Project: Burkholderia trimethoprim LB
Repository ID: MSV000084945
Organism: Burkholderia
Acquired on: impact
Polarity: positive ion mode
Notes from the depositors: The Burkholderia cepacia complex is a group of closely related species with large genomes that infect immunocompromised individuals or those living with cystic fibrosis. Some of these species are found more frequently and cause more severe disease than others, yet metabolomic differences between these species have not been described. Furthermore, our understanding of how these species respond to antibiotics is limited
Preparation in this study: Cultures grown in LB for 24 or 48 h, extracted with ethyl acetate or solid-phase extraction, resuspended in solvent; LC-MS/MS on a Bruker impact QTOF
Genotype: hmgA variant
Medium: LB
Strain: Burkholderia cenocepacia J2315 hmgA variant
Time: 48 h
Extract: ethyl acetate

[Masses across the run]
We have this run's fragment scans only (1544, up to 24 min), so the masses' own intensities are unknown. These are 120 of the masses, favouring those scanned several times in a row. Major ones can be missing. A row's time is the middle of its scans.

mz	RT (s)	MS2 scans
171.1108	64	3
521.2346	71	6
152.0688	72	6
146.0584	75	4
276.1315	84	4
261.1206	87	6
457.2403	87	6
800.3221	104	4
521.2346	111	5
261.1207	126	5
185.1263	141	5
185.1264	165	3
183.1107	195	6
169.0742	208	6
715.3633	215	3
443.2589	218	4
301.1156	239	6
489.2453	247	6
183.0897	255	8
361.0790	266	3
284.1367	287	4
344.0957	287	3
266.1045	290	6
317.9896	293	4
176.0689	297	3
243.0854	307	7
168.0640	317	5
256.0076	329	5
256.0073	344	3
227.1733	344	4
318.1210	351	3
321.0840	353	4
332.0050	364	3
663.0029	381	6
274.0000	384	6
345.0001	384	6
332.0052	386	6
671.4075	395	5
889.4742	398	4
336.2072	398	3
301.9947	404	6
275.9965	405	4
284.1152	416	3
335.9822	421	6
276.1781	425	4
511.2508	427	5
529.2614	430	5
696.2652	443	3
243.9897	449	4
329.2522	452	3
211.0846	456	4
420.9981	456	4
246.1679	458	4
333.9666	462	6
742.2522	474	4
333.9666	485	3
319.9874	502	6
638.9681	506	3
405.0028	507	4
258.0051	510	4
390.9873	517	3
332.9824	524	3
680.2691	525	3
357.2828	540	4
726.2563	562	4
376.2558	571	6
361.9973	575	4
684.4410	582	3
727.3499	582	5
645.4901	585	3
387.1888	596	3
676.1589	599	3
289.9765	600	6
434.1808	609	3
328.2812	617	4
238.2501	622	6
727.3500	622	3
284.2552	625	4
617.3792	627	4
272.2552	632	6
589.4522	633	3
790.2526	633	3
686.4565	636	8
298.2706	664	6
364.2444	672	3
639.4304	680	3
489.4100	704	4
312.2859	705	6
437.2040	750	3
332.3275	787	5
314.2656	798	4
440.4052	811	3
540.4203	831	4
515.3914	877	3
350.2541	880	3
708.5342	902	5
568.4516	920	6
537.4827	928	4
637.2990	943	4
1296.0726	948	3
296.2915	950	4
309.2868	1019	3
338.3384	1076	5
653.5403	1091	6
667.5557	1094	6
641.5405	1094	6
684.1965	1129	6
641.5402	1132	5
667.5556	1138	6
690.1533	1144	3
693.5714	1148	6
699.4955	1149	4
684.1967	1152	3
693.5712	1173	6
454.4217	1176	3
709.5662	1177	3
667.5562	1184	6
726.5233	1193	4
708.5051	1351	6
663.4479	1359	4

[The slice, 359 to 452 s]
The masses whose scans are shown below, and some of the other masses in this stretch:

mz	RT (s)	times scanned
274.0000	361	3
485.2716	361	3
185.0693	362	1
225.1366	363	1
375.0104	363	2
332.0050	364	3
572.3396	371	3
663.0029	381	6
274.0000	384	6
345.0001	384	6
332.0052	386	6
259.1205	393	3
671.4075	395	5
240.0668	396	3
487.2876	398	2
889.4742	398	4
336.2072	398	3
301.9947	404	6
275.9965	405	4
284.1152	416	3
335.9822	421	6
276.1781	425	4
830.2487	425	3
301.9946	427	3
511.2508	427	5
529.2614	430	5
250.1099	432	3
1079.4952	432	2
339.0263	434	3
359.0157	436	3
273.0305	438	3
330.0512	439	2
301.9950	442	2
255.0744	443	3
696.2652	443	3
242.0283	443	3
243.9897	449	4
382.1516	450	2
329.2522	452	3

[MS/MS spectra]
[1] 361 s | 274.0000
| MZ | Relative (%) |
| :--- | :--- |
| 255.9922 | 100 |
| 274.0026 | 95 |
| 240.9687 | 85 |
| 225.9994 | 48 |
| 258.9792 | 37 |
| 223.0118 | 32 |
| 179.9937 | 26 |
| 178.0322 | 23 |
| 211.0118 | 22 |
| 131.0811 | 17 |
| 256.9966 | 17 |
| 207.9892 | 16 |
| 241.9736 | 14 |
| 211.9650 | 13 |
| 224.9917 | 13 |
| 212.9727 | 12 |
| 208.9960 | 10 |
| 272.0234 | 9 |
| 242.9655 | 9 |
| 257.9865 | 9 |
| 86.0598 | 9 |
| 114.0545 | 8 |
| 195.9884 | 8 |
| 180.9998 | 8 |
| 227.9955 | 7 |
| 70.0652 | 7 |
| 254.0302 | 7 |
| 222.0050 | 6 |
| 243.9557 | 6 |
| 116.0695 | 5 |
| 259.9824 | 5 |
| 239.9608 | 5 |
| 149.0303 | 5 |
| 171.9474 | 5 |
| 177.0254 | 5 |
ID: Likely formula C10H11NO2S3 ([M+H]+, ion C10H12NO2S3+).
Peak assignments: 70.0652: C4H8N+ | 86.0598: C4H8NO+ | 114.0545: C5H8NO2+ | 178.0322: C9H8NOS+ | 179.9937: C8H6NS2+ | 195.9884: C8H6NOS2+ | 208.9960: C9H7NOS2+• | 211.0118: C9H9NOS2+• | 211.9650: C8H6NS3+ | 212.9727: C8H7NS3+• | 223.0118: C10H9NOS2+• | 224.9917: C9H7NO2S2+• | 225.9994: C9H8NO2S2+ | 239.9608: C9H6NOS3+ | 240.9687: C9H7NOS3+• | 243.9557: C8H6NO2S3+ | 255.9922: C10H10NOS3+ | 258.9792: C9H9NO2S3+• | 274.0026: precursor

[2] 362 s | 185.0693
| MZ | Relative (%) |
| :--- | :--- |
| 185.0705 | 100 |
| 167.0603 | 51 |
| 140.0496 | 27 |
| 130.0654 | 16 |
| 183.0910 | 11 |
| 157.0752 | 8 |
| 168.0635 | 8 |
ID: Likely formula C11H8N2O ([M+H]+, ion C11H9N2O+).
Peak assignments: 130.0654: C9H8N+ | 140.0496: C10H6N+ | 157.0752: C10H9N2+ | 167.0603: C11H7N2+ | 185.0705: precursor

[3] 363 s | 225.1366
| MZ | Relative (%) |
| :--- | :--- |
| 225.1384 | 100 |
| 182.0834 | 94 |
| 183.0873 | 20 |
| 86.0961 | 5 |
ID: Likely formula C15H16N2 ([M+H]+, ion C15H17N2+).
Peak assignments: 86.0961: C5H12N+ | 182.0834: C12H10N2+• | 225.1384: precursor

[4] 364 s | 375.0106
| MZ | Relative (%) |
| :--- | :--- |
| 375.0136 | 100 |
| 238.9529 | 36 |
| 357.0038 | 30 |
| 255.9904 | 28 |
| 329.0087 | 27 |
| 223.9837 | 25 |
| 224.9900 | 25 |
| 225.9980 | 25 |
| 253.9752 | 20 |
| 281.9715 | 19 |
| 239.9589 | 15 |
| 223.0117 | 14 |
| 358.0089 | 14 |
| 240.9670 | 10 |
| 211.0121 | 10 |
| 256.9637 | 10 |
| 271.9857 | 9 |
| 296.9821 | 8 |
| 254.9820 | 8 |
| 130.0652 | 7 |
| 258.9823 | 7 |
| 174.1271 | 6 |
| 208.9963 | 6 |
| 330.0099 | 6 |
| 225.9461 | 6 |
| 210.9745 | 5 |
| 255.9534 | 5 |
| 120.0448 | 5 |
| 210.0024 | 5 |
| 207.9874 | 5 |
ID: Losses from the precursor: H2O to 357.0038, CH2O2 to 329.0087. Low-mass fragments fit 174.1271 C12H16N+, 130.0652 C9H8N+. Possible markers: 130.0652 (indole methylene).

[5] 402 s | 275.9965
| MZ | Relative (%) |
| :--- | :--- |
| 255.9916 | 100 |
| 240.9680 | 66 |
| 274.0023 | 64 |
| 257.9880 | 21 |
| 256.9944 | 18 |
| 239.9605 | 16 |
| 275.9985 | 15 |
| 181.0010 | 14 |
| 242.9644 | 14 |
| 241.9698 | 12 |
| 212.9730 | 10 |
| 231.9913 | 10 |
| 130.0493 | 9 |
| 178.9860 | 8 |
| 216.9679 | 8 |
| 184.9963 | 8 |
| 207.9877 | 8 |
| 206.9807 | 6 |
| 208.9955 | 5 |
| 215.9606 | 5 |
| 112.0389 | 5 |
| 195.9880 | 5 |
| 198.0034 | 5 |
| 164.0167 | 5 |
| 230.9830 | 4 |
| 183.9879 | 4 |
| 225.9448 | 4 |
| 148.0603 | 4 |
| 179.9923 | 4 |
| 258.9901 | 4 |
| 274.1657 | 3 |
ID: Losses from the precursor: H2O to 257.9880, HF to 255.9916.

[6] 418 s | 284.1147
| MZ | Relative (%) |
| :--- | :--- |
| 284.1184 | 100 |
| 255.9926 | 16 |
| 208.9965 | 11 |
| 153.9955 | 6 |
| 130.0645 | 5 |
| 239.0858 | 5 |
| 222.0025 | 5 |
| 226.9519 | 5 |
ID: Tentative composition C19H14N3+. This scan alone may not settle the call.

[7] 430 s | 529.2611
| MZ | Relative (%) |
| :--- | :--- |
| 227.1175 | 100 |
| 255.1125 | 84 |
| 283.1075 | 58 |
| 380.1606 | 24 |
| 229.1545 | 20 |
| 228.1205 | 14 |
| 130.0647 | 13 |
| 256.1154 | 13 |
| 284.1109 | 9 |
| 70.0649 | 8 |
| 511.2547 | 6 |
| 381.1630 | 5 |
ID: Composition C27H37N4O7+; not identified further. This ion alone may not settle the call.
Peak assignments: 70.0649: C4H8N+ | 130.0647: C9H8N+ | 227.1175: C14H15N2O+ | 229.1545: C11H21N2O3+ | 255.1125: C15H15N2O2+ | 283.1075: C16H15N2O3+ | 380.1606: C21H22N3O4+ | 511.2547: C27H35N4O6+

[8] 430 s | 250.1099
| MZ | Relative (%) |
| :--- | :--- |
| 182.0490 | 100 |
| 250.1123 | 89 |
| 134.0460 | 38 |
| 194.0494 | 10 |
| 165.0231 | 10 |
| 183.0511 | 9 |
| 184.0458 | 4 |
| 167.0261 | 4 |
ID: Likely formula C11H15N5S ([M+H]+, ion C11H16N5S+). Likely class: Imidazopyrimidines.
Structure candidates for C11H15N5S [M+H]+, most likely first: 0.34 N-(3-methylbut-2-enyl)-2-methylsulfanyl-7H-purin-6-amine, CSc1nc(NCC=C(C)C)c2[nH]cnc2n1 | 0.66 none of these
Peak assignments: 134.0460: C5H4N5+ | 165.0231: C6H5N4S+ | 182.0490: C6H8N5S+ | 194.0494: C7H8N5S+ | 250.1123: precursor

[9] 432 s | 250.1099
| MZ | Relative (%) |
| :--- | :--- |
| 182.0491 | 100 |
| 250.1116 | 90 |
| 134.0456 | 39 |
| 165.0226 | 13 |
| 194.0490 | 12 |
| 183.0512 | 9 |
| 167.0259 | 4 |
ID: Likely formula C11H15N5S ([M+H]+, ion C11H16N5S+). Likely class: Imidazopyrimidines.
Structure candidates for C11H15N5S [M+H]+, most likely first: 0.34 N-(3-methylbut-2-enyl)-2-methylsulfanyl-7H-purin-6-amine, CSc1nc(NCC=C(C)C)c2[nH]cnc2n1 | 0.66 none of these
Peak assignments: 134.0456: C5H4N5+ | 165.0226: C6H5N4S+ | 182.0491: C6H8N5S+ | 194.0490: C7H8N5S+ | 250.1116: precursor

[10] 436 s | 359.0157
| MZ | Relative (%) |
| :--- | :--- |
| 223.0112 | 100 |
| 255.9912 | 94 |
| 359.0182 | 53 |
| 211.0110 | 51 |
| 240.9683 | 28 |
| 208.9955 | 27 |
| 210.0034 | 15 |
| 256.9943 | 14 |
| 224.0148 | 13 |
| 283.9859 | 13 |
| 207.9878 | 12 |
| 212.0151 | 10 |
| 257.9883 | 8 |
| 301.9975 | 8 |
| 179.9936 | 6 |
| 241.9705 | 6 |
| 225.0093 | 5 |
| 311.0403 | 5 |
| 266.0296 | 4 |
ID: Likely formula C13H14N2O4S3 ([M+H]+, ion C13H15N2O4S3+). Likely class: Carboxylic acids and derivatives.
Peak assignments: 179.9936: C8H6NS2+ | 207.9878: C9H6NOS2+ | 208.9955: C9H7NOS2+• | 210.0034: C9H8NOS2+ | 211.0110: C9H9NOS2+• | 223.0112: C10H9NOS2+• | 240.9683: C9H7NOS3+• | 255.9912: C10H10NOS3+ | 257.9883: C9H8NO4S2+ | 266.0296: C12H12NO2S2+ | 283.9859: C11H10NO2S3+ | 301.9975: C11H12NO3S3+ | 359.0182: precursor

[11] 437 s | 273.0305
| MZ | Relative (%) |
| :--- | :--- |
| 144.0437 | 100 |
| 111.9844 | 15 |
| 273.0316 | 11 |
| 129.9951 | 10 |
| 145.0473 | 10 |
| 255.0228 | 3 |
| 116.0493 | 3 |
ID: [M+H]+ of C13H8N2O3S, probably Indolokine A5, O=C(O)c1csc(C(=O)c2c[nH]c3ccccc23)n1. Likely class: Indoles and derivatives.
Structure candidates for C13H8N2O3S [M+H]+, most likely first: 0.74 Indolokine A5, O=C(O)c1csc(C(=O)c2c[nH]c3ccccc23)n1 | 0.03 1H-indole-3-carbonyl 1,3-thiazole-4-carboxylate, O=C(OC(=O)c1c[nH]c2ccccc12)c1cscn1 | 0.23 none of these
Peak assignments: 111.9844: C4H2NOS+ | 129.9951: C4H4NO2S+ (*c1nc(C(=O)O)cs1) | 144.0437: C9H6NO+ (*C(=O)c1c[nH]c2ccccc12) | 273.0316: precursor

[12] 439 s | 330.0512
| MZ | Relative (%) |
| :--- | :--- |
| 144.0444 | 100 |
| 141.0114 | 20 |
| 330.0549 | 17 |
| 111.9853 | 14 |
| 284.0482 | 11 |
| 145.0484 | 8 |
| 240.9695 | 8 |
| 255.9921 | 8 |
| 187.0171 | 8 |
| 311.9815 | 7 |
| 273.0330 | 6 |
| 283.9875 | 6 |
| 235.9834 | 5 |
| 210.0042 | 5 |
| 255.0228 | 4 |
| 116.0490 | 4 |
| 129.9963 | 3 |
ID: [M+H]+ of C15H11N3O4S, probably Indolokine A3, O=C(O)CNC(=O)c1csc(C(=O)c2c[nH]c3ccccc23)n1. Likely class: Carboxylic acids and derivatives.
Structure candidates for C15H11N3O4S [M+H]+, most likely first: 0.78 Indolokine A3, O=C(O)CNC(=O)c1csc(C(=O)c2c[nH]c3ccccc23)n1 | 0.22 none of these
Peak assignments: 111.9853: C4H2NOS+ | 141.0114: C5H5N2OS+ | 144.0444: C9H6NO+ (*C(=O)c1c[nH]c2ccccc12) | 273.0330: C13H9N2O3S+ | 284.0482: C14H10N3O2S+ | 330.0549: precursor

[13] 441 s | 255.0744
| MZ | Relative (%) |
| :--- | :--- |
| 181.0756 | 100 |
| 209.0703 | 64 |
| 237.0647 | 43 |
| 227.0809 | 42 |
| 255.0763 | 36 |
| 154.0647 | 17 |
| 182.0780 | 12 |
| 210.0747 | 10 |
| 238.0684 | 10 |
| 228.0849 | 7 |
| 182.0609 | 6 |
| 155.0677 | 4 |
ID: Likely formula C14H10N2O3 ([M+H]+, ion C14H11N2O3+).
Structure candidates for C14H10N2O3 [M+H]+, most likely first: 0.15 9H-Pyrido(3,4-b)indole-3-carboxylic acid, 1-acetyl-, CC(=O)c1nc(C(=O)O)cc2c1[nH]c1ccccc12 | 0.10 O=C(O)c1cc2c([nH]c3ccccc32)c(C=CO)n1 (in silico) | 0.75 none of these
Peak assignments: 154.0647: C11H8N+ | 181.0756: C12H9N2+ | 209.0703: C13H9N2O+ | 227.0809: C13H11N2O2+ | 237.0647: C14H9N2O2+ | 255.0763: precursor

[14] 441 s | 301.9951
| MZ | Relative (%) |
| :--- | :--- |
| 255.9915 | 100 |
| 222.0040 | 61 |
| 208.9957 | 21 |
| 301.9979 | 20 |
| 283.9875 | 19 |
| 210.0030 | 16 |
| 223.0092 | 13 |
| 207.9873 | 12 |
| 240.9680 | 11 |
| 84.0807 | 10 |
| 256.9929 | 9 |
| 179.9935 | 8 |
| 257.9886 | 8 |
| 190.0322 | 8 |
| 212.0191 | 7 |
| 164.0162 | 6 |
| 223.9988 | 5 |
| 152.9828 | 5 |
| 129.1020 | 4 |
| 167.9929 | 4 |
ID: Likely formula C11H11NO3S3 ([M+H]+, ion C11H12NO3S3+).
Peak assignments: 152.9828: C7H5S2+ | 164.0162: C8H6NOS+ | 179.9935: C8H6NS2+ | 190.0322: C10H8NOS+ | 207.9873: C9H6NOS2+ | 208.9957: C9H7NOS2+• | 210.0030: C9H8NOS2+ | 212.0191: C9H10NOS2+ | 222.0040: C10H8NOS2+ | 240.9680: C9H7NOS3+• | 255.9915: C10H10NOS3+ | 301.9979: precursor

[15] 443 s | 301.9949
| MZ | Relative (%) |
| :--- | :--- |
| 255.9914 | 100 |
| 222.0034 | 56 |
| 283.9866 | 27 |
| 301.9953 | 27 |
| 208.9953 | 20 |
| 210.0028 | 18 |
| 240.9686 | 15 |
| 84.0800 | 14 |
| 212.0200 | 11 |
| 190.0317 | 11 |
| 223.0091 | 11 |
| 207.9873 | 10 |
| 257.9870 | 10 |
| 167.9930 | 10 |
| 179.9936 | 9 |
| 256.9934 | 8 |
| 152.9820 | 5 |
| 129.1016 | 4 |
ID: Likely formula C11H11NO3S3 ([M+H]+, ion C11H12NO3S3+).
Peak assignments: 152.9820: C7H5S2+ | 167.9930: C7H6NS2+ | 179.9936: C8H6NS2+ | 190.0317: C10H8NOS+ | 207.9873: C9H6NOS2+ | 208.9953: C9H7NOS2+• | 210.0028: C9H8NOS2+ | 212.0200: C9H10NOS2+ | 222.0034: C10H8NOS2+ | 240.9686: C9H7NOS3+• | 255.9914: C10H10NOS3+ | 283.9866: C11H10NO2S3+ | 301.9953: precursor

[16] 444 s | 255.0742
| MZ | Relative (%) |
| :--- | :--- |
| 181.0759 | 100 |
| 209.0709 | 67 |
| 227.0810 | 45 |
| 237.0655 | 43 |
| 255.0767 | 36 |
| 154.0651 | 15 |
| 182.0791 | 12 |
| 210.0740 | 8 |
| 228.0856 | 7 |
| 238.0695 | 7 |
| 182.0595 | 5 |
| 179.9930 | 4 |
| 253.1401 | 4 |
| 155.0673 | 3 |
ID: Likely formula C14H10N2O3 ([M+H]+, ion C14H11N2O3+).
Structure candidates for C14H10N2O3 [M+H]+, most likely first: 0.15 9H-Pyrido(3,4-b)indole-3-carboxylic acid, 1-acetyl-, CC(=O)c1nc(C(=O)O)cc2c1[nH]c1ccccc12 | 0.10 O=C(O)c1cc2c([nH]c3ccccc32)c(C=CO)n1 (in silico) | 0.75 none of these
Peak assignments: 154.0651: C11H8N+ | 181.0759: C12H9N2+ | 182.0595: C12H8NO+ | 209.0709: C13H9N2O+ | 227.0810: C13H11N2O2+ | 237.0655: C14H9N2O2+ | 255.0767: precursor

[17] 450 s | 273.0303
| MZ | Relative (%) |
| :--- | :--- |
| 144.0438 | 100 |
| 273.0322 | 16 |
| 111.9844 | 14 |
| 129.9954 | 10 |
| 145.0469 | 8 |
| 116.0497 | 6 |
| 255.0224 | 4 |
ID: [M+H]+ of C13H8N2O3S, probably Indolokine A5, O=C(O)c1csc(C(=O)c2c[nH]c3ccccc23)n1. Likely class: Indoles and derivatives.
Structure candidates for C13H8N2O3S [M+H]+, most likely first: 0.74 Indolokine A5, O=C(O)c1csc(C(=O)c2c[nH]c3ccccc23)n1 | 0.03 1H-indole-3-carbonyl 1,3-thiazole-4-carboxylate, O=C(OC(=O)c1c[nH]c2ccccc12)c1cscn1 | 0.23 none of these
Peak assignments: 111.9844: C4H2NOS+ | 116.0497: C8H6N+ (*c1c[nH]c2ccccc12) | 129.9954: C4H4NO2S+ (*c1nc(C(=O)O)cs1) | 144.0438: C9H6NO+ (*C(=O)c1c[nH]c2ccccc12) | 273.0322: precursor

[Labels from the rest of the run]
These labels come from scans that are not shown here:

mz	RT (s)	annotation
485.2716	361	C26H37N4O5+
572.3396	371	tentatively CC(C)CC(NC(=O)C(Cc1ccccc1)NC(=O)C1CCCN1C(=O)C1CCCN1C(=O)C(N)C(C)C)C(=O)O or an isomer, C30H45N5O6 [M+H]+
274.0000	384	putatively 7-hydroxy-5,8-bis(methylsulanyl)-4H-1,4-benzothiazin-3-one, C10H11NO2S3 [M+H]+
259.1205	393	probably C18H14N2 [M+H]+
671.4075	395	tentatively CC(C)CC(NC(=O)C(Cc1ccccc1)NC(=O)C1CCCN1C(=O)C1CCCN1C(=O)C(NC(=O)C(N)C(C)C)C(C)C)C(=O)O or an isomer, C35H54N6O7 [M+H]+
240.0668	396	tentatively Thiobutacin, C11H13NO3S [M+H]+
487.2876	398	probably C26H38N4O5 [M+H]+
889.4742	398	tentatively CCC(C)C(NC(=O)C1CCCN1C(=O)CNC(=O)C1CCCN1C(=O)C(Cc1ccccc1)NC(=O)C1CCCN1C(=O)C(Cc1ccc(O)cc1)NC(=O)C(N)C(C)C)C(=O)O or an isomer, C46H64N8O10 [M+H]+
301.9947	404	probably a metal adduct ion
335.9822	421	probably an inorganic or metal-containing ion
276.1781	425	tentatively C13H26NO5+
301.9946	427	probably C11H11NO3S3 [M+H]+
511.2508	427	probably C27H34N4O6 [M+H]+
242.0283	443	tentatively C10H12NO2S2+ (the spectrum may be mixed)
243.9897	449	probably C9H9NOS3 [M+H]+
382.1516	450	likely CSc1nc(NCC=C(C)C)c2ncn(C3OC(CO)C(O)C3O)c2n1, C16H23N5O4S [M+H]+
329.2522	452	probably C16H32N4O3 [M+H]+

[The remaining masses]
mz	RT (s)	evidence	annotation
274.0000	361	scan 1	probably C10H11NO2S3 [M+H]+
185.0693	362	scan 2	probably C11H8N2O [M+H]+
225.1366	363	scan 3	probably C15H16N2 [M+H]+
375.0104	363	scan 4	unassigned
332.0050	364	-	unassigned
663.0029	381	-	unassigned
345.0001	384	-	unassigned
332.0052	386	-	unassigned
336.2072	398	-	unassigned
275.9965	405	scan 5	unassigned
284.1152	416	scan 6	tentatively C19H14N3+
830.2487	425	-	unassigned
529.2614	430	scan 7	probably C27H37N4O7+
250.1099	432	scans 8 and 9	probably C11H15N5S [M+H]+
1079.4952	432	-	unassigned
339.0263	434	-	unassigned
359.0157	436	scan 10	probably C13H14N2O4S3 [M+H]+
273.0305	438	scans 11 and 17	likely Indolokine A5, C13H8N2O3S [M+H]+
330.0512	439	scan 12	likely Indolokine A3, C15H11N3O4S [M+H]+
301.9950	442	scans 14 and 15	probably C11H11NO3S3 [M+H]+
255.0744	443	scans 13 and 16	probably C14H10N2O3 [M+H]+
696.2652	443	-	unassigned